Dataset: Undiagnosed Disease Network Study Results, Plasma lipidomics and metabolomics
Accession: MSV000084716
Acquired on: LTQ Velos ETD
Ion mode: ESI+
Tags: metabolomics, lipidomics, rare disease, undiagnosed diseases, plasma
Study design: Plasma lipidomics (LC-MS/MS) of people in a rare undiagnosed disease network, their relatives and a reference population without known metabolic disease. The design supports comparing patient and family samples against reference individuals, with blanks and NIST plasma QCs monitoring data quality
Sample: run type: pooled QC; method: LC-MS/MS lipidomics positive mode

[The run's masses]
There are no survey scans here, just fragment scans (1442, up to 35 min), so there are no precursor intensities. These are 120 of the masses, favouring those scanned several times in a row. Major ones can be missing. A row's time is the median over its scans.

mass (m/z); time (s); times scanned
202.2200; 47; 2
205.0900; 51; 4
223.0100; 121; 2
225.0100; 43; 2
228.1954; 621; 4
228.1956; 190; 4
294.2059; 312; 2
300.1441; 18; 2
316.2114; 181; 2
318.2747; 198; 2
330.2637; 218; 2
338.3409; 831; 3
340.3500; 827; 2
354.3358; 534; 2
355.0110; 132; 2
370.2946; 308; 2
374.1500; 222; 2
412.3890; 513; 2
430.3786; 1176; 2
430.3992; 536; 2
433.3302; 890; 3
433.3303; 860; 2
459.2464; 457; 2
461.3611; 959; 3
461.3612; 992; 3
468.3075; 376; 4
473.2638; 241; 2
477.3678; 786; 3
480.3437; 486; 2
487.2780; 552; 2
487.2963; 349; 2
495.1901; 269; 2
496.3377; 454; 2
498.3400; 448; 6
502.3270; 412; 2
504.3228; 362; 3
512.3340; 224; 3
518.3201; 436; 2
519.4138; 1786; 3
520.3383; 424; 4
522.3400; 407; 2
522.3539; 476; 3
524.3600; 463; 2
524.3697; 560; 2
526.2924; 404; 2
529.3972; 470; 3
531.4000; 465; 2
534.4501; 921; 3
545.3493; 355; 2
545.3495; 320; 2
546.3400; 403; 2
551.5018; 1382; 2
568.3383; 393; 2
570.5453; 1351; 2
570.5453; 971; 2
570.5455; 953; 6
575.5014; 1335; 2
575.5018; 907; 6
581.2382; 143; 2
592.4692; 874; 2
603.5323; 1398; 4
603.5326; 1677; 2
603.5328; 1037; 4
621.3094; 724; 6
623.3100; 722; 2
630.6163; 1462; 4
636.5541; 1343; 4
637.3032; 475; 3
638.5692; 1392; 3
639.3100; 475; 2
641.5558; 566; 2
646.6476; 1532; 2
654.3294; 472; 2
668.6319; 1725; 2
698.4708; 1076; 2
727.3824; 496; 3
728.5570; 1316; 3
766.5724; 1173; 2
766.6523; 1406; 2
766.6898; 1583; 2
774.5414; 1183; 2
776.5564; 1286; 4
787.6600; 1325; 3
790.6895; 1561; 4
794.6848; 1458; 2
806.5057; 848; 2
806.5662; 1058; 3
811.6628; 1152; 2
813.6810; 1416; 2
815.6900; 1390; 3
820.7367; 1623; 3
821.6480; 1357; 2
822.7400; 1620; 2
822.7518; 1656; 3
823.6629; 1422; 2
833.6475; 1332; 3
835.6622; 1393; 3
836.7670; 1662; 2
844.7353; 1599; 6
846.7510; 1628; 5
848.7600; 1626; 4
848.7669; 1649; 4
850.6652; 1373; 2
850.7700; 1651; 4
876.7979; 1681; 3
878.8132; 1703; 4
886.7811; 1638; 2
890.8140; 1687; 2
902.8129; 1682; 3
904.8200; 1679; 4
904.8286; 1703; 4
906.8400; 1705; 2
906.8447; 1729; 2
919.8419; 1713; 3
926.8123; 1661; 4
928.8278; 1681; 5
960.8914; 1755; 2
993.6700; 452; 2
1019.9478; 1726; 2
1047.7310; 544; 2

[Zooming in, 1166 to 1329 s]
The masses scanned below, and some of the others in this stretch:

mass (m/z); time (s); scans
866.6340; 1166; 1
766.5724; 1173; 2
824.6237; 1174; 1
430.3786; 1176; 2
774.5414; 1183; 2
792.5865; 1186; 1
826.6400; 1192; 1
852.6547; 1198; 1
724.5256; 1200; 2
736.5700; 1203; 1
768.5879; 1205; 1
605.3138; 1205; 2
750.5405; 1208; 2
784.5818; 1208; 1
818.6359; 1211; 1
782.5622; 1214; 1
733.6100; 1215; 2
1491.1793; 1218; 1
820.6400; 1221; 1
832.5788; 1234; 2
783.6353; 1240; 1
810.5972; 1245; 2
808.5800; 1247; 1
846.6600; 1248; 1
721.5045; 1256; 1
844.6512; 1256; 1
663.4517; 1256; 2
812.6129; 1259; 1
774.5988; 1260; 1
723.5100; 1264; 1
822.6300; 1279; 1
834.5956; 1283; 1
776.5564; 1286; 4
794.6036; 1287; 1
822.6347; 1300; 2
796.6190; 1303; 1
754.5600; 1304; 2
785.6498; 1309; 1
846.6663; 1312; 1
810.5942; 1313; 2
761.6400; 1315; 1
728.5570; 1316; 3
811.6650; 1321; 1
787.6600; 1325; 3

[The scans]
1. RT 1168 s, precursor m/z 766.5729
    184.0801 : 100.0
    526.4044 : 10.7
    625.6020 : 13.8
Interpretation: Ion formula probably C44H81NO7P+. A better scan would help confirm this.

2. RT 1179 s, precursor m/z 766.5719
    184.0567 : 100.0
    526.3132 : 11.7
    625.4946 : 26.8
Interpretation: The ion is C44H81NO7P+. A better scan would help confirm this.

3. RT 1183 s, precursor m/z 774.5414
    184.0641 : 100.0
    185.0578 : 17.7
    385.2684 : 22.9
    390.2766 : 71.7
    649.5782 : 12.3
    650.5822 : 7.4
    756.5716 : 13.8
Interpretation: The ion is C45H77NO7P+. Class: Glycerophospholipids. A better scan would help confirm this.
Annotated peaks: 185.0578 = C5H14O5P+

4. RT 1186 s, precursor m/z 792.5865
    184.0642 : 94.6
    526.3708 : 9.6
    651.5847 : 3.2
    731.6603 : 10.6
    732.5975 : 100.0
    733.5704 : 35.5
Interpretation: Ion formula probably C46H83NO7P+.

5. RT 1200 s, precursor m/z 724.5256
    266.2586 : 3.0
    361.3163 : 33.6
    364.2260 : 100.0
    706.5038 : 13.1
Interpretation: Ion formula probably C41H75NO7P+. A better scan would help confirm this.

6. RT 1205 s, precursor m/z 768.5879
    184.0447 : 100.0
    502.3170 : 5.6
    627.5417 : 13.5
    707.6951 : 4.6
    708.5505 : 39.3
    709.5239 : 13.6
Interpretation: Ion formula probably C44H83NO7P+.

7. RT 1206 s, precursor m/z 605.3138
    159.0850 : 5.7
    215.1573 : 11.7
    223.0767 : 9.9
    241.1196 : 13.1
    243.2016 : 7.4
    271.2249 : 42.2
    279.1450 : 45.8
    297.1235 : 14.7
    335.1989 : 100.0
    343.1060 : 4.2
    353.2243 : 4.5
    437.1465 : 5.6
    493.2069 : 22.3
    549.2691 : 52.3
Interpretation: The ion is C33H51O6P2+. A better scan would help confirm this.

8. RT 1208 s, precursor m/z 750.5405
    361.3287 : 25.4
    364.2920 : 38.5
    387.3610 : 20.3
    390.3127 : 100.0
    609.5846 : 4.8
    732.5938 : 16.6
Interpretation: Ion formula probably C43H77NO7P+. A better scan would help confirm this.
Annotated peaks: 390.3127 = C21H45NO3P+ | 387.3610 = C27H47O+

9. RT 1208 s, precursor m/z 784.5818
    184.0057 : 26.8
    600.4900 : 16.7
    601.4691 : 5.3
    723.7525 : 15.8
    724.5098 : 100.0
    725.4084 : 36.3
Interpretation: Ion formula probably C44H83NO8P+.

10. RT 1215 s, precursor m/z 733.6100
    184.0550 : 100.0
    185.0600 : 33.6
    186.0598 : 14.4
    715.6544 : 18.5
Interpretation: Ion formula probably C41H84N2O6P+. The selected precursor is its M+2 isotope peak.

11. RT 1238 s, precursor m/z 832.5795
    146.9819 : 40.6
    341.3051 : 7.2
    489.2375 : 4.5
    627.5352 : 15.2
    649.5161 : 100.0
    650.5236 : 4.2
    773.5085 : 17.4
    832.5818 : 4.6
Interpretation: A weak lead: PC 38:4, C46H84NO8P, [M+Na]+.
Annotated peaks: 832.5818 = precursor | 773.5085 = C43H75NaO8P+ | 489.2375 = C25H39NaO6P+ | 341.3051 = C21H41O3+ | 146.9819 = C2H5NaO4P+

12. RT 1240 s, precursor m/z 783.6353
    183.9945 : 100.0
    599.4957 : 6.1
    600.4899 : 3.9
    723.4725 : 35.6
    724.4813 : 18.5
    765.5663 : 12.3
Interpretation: Ion C45H88N2O6P+, likely [M+H]+ of C45H87N2O6P; structure open. Class: Sphingolipids. A better scan would help confirm this.

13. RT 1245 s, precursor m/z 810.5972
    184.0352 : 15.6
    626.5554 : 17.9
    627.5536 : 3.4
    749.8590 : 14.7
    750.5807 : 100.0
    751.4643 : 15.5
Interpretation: Probably PC 38:4, C46H84NO8P, as [M+H]+.
Annotated peaks: 750.5807 = C44H81NO6P+

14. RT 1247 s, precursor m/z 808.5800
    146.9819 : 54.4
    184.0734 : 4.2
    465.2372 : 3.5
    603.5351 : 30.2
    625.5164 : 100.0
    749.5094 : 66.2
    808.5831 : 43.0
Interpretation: Ion formula probably C44H84NNaO8P+. Class: Glycerophospholipids.
Annotated peaks: 808.5831 = precursor | 749.5094 = C41H75NaO8P+ | 146.9819 = C2H5NaO4P+

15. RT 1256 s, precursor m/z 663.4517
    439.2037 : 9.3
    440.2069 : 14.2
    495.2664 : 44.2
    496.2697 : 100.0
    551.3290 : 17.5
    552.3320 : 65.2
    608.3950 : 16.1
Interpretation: [M+H]+ of C42H63O4P, probably Tris(2,4-di-tert-butylphenyl)phosphate, CC(C)(C)c1ccc(OP(=O)(Oc2ccc(C(C)(C)C)cc2C(C)(C)C)Oc2ccc(C(C)(C)C)cc2C(C)(C)C)c(C(C)(C)C)c1.

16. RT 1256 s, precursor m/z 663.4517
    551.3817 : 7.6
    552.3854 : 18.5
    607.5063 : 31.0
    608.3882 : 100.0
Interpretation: The ion is C42H64O4P+. A better scan would help confirm this. Much of the strong signal is not assigned to this ion.

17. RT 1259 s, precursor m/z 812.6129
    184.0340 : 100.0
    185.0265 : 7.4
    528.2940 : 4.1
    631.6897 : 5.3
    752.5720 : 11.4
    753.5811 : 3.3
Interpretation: The ion is C46H87NO8P+. A better scan would help confirm this.

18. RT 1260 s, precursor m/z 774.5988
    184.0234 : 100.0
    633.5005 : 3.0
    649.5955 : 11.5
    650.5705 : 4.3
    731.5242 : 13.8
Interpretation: Ion formula probably C43H85NO8P+.
Annotated peaks: 650.5705 = C40H76NO5+ | 184.0234 = C7H6NO5+

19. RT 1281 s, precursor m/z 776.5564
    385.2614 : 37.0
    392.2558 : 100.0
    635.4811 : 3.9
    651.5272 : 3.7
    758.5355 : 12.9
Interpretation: Ion C45H79NO7P+, likely [M+H]+ of C45H78NO7P; structure open. Class: Glycerophospholipids. A better scan would help confirm this.
Annotated peaks: 385.2614 = C24H35NO3+•

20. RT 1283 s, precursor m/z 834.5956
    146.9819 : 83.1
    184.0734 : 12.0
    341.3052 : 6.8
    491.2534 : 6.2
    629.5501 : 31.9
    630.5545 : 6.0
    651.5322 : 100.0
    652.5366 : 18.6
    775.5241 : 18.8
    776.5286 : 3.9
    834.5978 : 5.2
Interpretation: Ion formula probably C46H86NNaO8P+. Class: Glycerophospholipids.
Annotated peaks: 834.5978 = precursor | 775.5241 = C43H77NaO8P+ | 491.2534 = C25H41NaO6P+ | 341.3052 = C21H41O3+ | 146.9819 = C2H5NaO4P+

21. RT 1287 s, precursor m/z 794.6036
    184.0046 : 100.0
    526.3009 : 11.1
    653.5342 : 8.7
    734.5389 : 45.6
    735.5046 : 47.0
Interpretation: The ion is C46H85NO7P+. A better scan would help confirm this.

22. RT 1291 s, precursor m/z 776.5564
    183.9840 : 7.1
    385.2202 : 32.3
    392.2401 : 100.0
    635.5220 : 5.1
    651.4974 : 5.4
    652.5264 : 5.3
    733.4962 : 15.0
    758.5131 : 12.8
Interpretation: The ion is C45H79NO7P+. A better scan would help confirm this.

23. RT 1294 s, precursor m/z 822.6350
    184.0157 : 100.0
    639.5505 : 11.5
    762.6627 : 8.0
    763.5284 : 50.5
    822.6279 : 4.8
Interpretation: Ion C48H89NO7P+, likely [M+H]+ of C48H88NO7P; structure open. A better scan would help confirm this.
Annotated peaks: 822.6279 = precursor | 184.0157 = C7H7NO3P+

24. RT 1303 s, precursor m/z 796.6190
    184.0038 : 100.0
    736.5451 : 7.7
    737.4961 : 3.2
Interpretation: A weak lead: PC 38:2, C46H88NO8P, [M+H-H2O]+.

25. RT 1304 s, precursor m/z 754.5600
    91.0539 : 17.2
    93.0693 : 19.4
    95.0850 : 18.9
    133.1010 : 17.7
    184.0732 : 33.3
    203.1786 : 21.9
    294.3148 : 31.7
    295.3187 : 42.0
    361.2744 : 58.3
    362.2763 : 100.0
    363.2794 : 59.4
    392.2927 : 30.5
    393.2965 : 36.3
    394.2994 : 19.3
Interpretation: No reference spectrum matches. No formula scored well. Small ions: 133.1010 C10H13+, 95.0850 C7H11+, 93.0693 C7H9+, 91.0539 C7H7+. Commonly read as 91.0539 (benzyl or tropylium), though other structures fit.

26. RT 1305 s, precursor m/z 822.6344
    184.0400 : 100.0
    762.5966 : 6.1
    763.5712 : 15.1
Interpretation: Ion C48H89NO7P+, likely [M+H]+ of C48H88NO7P; structure open. A better scan would help confirm this.
Annotated peaks: 184.0400 = C11H6NO2+

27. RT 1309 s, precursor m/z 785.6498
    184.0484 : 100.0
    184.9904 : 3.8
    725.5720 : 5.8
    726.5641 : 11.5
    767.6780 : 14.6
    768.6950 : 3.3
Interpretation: Ion formula probably C45H90N2O6P+.

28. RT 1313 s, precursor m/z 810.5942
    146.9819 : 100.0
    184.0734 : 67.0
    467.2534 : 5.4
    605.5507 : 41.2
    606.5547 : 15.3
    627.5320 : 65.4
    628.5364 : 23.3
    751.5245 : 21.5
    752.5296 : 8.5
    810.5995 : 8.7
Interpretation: Ion formula probably C44H86NNaO8P+. A better scan would help confirm this.
Annotated peaks: 810.5995 = precursor | 751.5245 = C41H77NaO8P+ | 467.2534 = C23H41NaO6P+ | 146.9819 = C2H5NaO4P+

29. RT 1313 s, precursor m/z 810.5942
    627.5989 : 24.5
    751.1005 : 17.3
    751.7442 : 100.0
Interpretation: Ion formula probably C46H85NO8P+. A better scan would help confirm this. Much of the strong signal is not assigned to this ion.

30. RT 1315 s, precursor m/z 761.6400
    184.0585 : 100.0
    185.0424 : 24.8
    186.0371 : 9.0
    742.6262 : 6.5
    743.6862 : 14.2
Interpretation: Ion formula probably C43H88N2O6P+. The selected precursor is its M+2 isotope peak.

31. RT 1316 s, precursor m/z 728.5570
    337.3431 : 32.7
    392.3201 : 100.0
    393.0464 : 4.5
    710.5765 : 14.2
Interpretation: Ion formula probably C41H79NO7P+.

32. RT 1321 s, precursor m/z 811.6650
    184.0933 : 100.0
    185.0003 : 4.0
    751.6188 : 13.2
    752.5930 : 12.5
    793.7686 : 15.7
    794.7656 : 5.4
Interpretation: Ion formula probably C47H92N2O6P+. A better scan would help confirm this.

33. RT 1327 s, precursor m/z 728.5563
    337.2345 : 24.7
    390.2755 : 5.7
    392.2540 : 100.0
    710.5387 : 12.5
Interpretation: Ion formula probably C41H79NO7P+. A better scan would help confirm this.
Annotated peaks: 392.2540 = C19H39NO5P+ | 390.2755 = C20H41NO4P+

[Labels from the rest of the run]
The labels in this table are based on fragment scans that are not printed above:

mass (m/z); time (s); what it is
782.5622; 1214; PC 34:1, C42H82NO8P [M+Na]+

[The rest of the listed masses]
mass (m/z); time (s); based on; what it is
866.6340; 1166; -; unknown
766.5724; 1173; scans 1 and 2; tentatively C44H81NO7P+
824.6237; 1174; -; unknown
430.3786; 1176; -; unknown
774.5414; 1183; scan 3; probably C45H77NO7P+
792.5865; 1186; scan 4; tentatively C46H83NO7P+
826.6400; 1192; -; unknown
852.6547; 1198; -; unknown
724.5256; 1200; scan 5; tentatively C41H75NO7P+
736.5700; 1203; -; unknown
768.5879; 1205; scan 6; tentatively C44H83NO7P+
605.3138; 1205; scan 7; probably C33H51O6P2+
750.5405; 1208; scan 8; tentatively C43H77NO7P+
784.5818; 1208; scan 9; tentatively C44H83NO8P+
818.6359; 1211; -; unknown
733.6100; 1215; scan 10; perhaps an isotope peak of C41H84N2O6P+
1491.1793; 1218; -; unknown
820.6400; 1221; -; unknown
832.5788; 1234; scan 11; tentatively PC 38:4, C46H84NO8P [M+Na]+
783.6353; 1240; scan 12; probably C45H87N2O6P [M+H]+
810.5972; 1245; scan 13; likely PC 38:4, C46H84NO8P [M+H]+
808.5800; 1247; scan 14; tentatively C44H84NNaO8P+
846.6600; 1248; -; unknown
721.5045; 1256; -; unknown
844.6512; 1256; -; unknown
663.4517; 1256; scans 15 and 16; likely Tris(2,4-di-tert-butylphenyl)phosphate, C42H63O4P [M+H]+, usually a lab contaminant
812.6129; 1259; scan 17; probably C46H87NO8P+
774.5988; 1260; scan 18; tentatively C43H85NO8P+
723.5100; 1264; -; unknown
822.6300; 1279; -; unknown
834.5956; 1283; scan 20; tentatively C46H86NNaO8P+
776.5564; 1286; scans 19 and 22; probably C45H78NO7P [M+H]+
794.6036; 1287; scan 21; probably C46H85NO7P+
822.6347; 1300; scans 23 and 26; probably C48H88NO7P [M+H]+
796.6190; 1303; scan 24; tentatively PC 38:2, C46H88NO8P [M+H-H2O]+
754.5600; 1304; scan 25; unknown
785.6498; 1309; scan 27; tentatively C45H90N2O6P+
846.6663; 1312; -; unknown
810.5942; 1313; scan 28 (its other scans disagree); tentatively C44H86NNaO8P+
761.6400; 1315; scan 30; perhaps an isotope peak of C43H88N2O6P+
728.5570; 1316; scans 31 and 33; tentatively C41H79NO7P+
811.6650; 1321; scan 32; tentatively C47H92N2O6P+
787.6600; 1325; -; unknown